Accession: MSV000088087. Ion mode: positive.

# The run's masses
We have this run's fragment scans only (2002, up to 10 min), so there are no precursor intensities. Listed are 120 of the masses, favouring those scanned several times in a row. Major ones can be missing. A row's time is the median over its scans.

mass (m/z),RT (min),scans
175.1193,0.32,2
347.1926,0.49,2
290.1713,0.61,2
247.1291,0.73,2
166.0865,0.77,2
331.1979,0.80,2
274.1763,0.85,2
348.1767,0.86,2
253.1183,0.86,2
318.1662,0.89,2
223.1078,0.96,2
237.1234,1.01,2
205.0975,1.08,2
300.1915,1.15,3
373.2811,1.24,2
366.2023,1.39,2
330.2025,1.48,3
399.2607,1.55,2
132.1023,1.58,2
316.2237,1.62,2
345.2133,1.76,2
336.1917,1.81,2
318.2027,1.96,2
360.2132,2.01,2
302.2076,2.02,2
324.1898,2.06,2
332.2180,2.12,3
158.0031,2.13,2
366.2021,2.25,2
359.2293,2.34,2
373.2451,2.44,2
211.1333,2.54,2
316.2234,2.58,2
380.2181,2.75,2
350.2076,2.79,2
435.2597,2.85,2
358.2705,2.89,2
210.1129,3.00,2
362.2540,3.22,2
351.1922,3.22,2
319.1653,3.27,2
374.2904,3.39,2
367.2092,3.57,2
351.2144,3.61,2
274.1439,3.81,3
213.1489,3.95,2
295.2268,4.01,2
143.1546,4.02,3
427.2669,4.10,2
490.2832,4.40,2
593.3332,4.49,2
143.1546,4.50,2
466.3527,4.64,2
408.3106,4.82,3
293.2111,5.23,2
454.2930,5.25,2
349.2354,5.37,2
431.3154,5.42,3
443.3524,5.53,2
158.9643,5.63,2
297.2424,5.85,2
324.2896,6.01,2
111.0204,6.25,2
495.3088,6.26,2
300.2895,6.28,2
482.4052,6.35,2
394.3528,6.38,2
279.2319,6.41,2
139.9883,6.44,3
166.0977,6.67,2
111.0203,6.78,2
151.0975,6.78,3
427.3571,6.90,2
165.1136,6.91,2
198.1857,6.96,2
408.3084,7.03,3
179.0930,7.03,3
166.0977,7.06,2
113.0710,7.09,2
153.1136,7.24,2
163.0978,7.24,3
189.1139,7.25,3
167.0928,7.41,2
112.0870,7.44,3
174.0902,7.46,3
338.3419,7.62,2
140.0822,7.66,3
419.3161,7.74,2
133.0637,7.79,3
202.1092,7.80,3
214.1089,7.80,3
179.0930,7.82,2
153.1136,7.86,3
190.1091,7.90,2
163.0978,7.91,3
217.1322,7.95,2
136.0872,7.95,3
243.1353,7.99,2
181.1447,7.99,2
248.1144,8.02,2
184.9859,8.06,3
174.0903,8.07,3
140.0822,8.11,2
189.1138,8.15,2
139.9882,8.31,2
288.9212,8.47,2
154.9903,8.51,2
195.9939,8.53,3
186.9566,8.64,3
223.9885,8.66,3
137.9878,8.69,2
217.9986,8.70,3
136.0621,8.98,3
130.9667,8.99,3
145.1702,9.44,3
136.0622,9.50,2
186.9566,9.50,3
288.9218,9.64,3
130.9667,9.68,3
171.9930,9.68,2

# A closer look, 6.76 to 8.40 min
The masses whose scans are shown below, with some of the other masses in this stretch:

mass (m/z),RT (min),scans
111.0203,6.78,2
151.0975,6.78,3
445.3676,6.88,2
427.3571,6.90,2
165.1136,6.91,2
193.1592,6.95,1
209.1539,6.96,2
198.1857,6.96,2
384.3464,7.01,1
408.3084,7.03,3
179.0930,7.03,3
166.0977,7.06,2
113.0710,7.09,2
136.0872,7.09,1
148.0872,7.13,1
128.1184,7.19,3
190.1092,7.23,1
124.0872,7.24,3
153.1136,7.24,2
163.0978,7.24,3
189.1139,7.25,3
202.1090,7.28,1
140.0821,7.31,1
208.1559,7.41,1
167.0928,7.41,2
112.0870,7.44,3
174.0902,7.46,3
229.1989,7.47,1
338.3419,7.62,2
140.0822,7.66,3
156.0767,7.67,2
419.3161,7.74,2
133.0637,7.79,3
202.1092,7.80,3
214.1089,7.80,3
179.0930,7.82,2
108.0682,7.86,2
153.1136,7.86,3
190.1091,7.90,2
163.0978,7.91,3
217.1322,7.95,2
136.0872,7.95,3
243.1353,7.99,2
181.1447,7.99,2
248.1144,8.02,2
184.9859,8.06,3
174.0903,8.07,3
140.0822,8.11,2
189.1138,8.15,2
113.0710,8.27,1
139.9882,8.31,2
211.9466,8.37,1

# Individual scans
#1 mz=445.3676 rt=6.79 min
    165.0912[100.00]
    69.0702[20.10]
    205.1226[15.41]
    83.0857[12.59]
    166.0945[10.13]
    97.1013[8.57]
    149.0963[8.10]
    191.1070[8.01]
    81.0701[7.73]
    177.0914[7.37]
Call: Composition C29H49O3+; not identified further. (p = 1.00). Class: Prenol lipids.
Peaks:
- 205.1226 C13H17O2+
- 191.1070 C12H15O2+
- 177.0914 C11H13O2+
- 165.0912 C10H13O2+
- 149.0963 C10H13O+
- 97.1013 C7H13+
- 83.0857 C6H11+
- 81.0701 C6H9+
- 69.0702 C5H9+

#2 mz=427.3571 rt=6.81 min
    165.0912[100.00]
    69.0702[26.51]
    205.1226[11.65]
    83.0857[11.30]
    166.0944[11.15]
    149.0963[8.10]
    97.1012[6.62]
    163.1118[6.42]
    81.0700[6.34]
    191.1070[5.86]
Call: Composition C29H47O2+; not identified further. (p = 0.99). Class: Prenol lipids.
Peaks:
- 205.1226 C13H17O2+
- 191.1070 C12H15O2+
- 165.0912 C10H13O2+
- 163.1118 C11H15O+
- 149.0963 C10H13O+
- 97.1012 C7H13+
- 83.0857 C6H11+
- 81.0700 C6H9+
- 69.0702 C5H9+

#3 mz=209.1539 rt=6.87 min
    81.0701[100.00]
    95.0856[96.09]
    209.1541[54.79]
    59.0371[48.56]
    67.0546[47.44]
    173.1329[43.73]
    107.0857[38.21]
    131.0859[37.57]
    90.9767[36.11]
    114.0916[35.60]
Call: Composition C13H21O2+; not identified further. (p = 1.00).
Peaks:
- 209.1541 precursor
- 173.1329 C13H17+
- 131.0859 C10H11+
- 107.0857 C8H11+
- 95.0856 C7H11+
- 81.0701 C6H9+
- 67.0546 C5H7+

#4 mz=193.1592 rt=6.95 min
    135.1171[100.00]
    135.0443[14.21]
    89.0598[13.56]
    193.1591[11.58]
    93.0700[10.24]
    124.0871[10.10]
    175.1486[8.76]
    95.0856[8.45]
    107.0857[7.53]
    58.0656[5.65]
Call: Composition C13H21O+; not identified further. (p = 0.97).
Peaks:
- 193.1591 precursor
- 175.1486 C13H19+
- 135.1171 C10H15+
- 107.0857 C8H11+
- 95.0856 C7H11+
- 93.0700 C7H9+
Structure candidates for C13H20O [M+H]+, most likely first:
- Ionone, CC(=O)C=CC1C(C)=CCCC1(C)C (0.25)
- beta-ionone, CC(=O)C=CC1=C(C)CCCC1(C)C (0.15)
- pseudoionone, CC(=O)C=CC=C(C)CCC=C(C)C (0.07)
- CC(=O)CCC1=C(C)C=CCC1(C)C (0.03)
- not listed (0.50)

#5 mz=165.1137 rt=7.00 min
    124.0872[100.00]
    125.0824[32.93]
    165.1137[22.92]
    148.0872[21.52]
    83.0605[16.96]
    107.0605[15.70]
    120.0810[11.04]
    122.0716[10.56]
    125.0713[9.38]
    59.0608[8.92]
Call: Composition C8H13N4+; not identified further. (p = 1.00).
Peaks:
- 165.1137 precursor
- 148.0872 C8H10N3+
- 125.0824 C5H9N4+
- 124.0872 C6H10N3+
- 122.0716 C6H8N3+
- 107.0605 C6H7N2+
- 83.0605 C4H7N2+
- 59.0608 C2H7N2+

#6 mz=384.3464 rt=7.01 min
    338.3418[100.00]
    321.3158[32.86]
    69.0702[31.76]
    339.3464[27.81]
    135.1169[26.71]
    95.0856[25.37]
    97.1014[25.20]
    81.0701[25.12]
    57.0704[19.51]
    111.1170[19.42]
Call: Ion formula probably C23H46NO3+. (p = 0.80).
Peaks:
- 338.3418 C22H44NO+
- 321.3158 C22H41O+
- 135.1169 C10H15+
- 111.1170 C8H15+
- 97.1014 C7H13+
- 95.0856 C7H11+
- 81.0701 C6H9+
- 69.0702 C5H9+
- 57.0704 C4H9+

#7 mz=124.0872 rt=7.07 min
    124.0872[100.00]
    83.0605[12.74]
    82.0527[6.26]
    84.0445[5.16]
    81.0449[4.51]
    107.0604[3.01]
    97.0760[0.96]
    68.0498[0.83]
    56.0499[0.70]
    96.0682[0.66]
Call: Composition C6H10N3+; not identified further. (p = 1.00).
Peaks:
- 124.0872 precursor
- 107.0604 C6H7N2+
- 97.0760 C5H9N2+
- 83.0605 C4H7N2+
- 81.0449 C4H5N2+
- 68.0498 C4H6N+
- 56.0499 C3H6N+

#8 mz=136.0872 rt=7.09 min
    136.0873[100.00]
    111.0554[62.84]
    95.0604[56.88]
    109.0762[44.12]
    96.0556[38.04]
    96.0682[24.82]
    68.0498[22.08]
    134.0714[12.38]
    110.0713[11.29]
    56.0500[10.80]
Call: Composition C7H10N3+; not identified further. (p = 0.94).
Peaks:
- 136.0873 precursor
- 110.0713 C5H8N3+
- 109.0762 C6H9N2+
- 96.0556 C4H6N3+
- 95.0604 C5H7N2+
- 68.0498 C4H6N+
- 56.0500 C3H6N+

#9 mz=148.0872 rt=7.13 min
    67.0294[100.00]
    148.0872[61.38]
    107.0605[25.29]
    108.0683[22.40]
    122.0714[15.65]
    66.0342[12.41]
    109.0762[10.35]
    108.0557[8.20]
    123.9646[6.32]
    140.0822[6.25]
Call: Composition C8H10N3+; not identified further. (p = 1.00).
Peaks:
- 148.0872 precursor
- 122.0714 C6H8N3+
- 109.0762 C6H9N2+
- 108.0683 C6H8N2+•
- 108.0557 C5H6N3+
- 107.0605 C6H7N2+
- 67.0294 C3H3N2+
- 66.0342 C4H4N+
Structure candidates for C8H9N3 [M+H]+, most likely first:
- 5,7-dimethylimidazo[1,2-a]pyrimidine, Cc1cc(C)n2ccnc2n1 (0.19)
- not listed (0.81)

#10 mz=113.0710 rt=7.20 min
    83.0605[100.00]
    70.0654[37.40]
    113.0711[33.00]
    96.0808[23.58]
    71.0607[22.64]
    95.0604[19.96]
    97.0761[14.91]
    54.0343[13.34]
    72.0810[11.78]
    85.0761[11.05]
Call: C5H9N2O+; most likely C5H8N2O as [M+H]+. No structure assigned. (p = 0.77).
Peaks:
- 113.0711 precursor
- 95.0604 C5H7N2+
- 85.0761 C4H9N2+
- 83.0605 C4H7N2+
- 71.0607 C3H7N2+
- 70.0654 C4H8N+
- 54.0343 C3H4N+

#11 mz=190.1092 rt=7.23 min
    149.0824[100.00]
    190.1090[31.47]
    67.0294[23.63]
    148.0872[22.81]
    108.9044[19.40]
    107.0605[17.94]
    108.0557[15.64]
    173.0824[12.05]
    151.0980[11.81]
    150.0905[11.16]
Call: Composition C9H12N5+; not identified further. (p = 0.99).
Peaks:
- 190.1090 precursor
- 173.0824 C9H9N4+
- 151.0980 C7H11N4+
- 150.0905 C7H10N4+•
- 149.0824 C7H9N4+
- 148.0872 C8H10N3+
- 108.0557 C5H6N3+
- 107.0605 C6H7N2+
- 67.0294 C3H3N2+

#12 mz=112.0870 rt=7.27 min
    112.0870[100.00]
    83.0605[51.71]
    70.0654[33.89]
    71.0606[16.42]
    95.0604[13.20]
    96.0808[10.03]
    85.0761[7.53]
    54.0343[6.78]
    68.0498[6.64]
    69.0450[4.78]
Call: Composition C5H10N3+; not identified further. (p = 1.00).
Peaks:
- 112.0870 precursor
- 95.0604 C5H7N2+
- 85.0761 C4H9N2+
- 83.0605 C4H7N2+
- 71.0606 C3H7N2+
- 70.0654 C4H8N+
- 69.0450 C3H5N2+
- 68.0498 C4H6N+
- 54.0343 C3H4N+

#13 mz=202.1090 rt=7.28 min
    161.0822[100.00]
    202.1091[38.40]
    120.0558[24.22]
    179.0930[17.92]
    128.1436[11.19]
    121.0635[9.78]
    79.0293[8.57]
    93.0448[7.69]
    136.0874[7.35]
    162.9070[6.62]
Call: Composition C10H12N5+; not identified further. (p = 0.99).
Peaks:
- 202.1091 precursor
- 161.0822 C8H9N4+
- 136.0874 C7H10N3+
- 120.0558 C6H6N3+
- 93.0448 C5H5N2+
- 79.0293 C4H3N2+

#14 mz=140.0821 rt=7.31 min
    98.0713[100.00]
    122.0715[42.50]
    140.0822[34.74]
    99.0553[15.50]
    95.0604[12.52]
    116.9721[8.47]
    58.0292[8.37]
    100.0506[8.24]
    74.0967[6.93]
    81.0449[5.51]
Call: Composition C6H10N3O+; not identified further. (p = 0.99).
Peaks:
- 140.0822 precursor
- 122.0715 C6H8N3+
- 100.0506 C3H6N3O+
- 99.0553 C4H7N2O+
- 98.0713 C4H8N3+
- 95.0604 C5H7N2+
- 81.0449 C4H5N2+
- 58.0292 C2H4NO+

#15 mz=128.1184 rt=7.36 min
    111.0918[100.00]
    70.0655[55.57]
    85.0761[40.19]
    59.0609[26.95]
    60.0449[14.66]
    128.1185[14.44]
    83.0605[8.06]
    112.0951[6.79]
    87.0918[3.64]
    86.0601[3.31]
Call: Composition C6H14N3+; not identified further. (p = 1.00).
Peaks:
- 128.1185 precursor
- 111.0918 C6H11N2+
- 85.0761 C4H9N2+
- 83.0605 C4H7N2+
- 70.0655 C4H8N+
- 59.0609 C2H7N2+
Structure candidates for C6H13N3 [M+H]+, most likely first:
- 2-(2-methyl-4,5-dihydroimidazol-1-yl)ethanamine, CC1=NCCN1CCN (0.10)
- not listed (0.90)

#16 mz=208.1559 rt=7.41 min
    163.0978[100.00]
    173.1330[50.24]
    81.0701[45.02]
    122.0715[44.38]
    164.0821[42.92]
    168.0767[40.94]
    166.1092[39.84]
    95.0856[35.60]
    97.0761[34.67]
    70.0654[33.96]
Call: Ion formula probably C10H18N5+. (p = 0.55).
Peaks:
- 166.1092 C7H12N5+
- 163.0978 C8H11N4+
- 122.0715 C6H8N3+
- 97.0761 C5H9N2+
- 95.0856 C7H11+
- 81.0701 C6H9+
- 70.0654 C4H8N+

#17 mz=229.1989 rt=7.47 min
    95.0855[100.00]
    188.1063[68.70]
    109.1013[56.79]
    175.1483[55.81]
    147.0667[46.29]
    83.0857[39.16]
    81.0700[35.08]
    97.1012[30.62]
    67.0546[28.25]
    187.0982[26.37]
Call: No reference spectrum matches. No formula scored well. By mass alone: 97.1012 C7H13+, 83.0857 C6H11+.

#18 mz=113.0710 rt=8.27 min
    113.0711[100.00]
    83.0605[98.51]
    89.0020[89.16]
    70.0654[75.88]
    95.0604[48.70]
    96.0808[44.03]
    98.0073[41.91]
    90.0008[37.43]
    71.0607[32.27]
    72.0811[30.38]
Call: C5H9N2O+; most likely C5H8N2O as [M+H]+. No structure assigned. (p = 0.89).
Peaks:
- 113.0711 precursor
- 95.0604 C5H7N2+
- 83.0605 C4H7N2+
- 71.0607 C3H7N2+
- 70.0654 C4H8N+

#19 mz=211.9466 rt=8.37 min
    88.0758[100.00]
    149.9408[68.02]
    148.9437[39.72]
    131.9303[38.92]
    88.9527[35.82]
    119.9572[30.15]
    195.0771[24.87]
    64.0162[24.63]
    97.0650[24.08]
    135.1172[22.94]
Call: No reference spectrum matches. No formula scored well.

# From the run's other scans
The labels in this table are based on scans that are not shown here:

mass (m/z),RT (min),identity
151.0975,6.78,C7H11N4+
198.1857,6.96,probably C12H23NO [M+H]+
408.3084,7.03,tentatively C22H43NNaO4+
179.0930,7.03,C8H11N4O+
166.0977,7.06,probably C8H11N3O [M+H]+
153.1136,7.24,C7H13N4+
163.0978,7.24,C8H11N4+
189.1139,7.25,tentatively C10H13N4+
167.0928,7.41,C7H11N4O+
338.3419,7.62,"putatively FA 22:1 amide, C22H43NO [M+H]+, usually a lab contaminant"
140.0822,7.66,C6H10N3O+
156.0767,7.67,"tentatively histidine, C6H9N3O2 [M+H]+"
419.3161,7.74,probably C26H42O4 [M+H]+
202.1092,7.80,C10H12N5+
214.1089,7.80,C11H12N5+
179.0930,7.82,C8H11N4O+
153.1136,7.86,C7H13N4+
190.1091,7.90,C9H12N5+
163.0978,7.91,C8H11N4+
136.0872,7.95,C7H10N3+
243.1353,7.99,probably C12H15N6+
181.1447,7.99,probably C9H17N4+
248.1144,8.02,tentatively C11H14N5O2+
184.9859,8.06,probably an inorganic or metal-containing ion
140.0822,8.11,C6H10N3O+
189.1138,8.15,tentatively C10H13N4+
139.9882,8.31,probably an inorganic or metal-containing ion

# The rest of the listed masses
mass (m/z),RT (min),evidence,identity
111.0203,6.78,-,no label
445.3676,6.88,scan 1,C29H49O3+
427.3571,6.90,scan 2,C29H47O2+
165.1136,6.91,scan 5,C8H13N4+
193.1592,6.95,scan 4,C13H21O+
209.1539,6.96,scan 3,C13H21O2+
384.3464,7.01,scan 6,tentatively C23H46NO3+
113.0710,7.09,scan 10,probably C5H8N2O [M+H]+
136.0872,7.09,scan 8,C7H10N3+
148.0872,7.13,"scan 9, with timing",probably [M+H-H2O]+ of the molecule that gives 166.0977 (C8H11N3O)
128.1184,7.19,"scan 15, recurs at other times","C6H14N3+ (perhaps background, or a peak's tail)"
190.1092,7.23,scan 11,C9H12N5+
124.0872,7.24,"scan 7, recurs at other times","C6H10N3+ (perhaps background, or a peak's tail)"
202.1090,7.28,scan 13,C10H12N5+
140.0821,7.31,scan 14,C6H10N3O+
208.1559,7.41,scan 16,tentatively C10H18N5+
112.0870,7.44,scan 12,C5H10N3+
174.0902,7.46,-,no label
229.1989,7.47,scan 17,no label
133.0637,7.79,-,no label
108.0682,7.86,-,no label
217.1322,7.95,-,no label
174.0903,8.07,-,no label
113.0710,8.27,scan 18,probably C5H8N2O [M+H]+
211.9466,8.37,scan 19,no label

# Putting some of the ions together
- At 7.06 min, 2 masses probably come from one molecule, C8H11N3O: 166.0977 [M+H]+ and 148.0872 [M+H-H2O]+.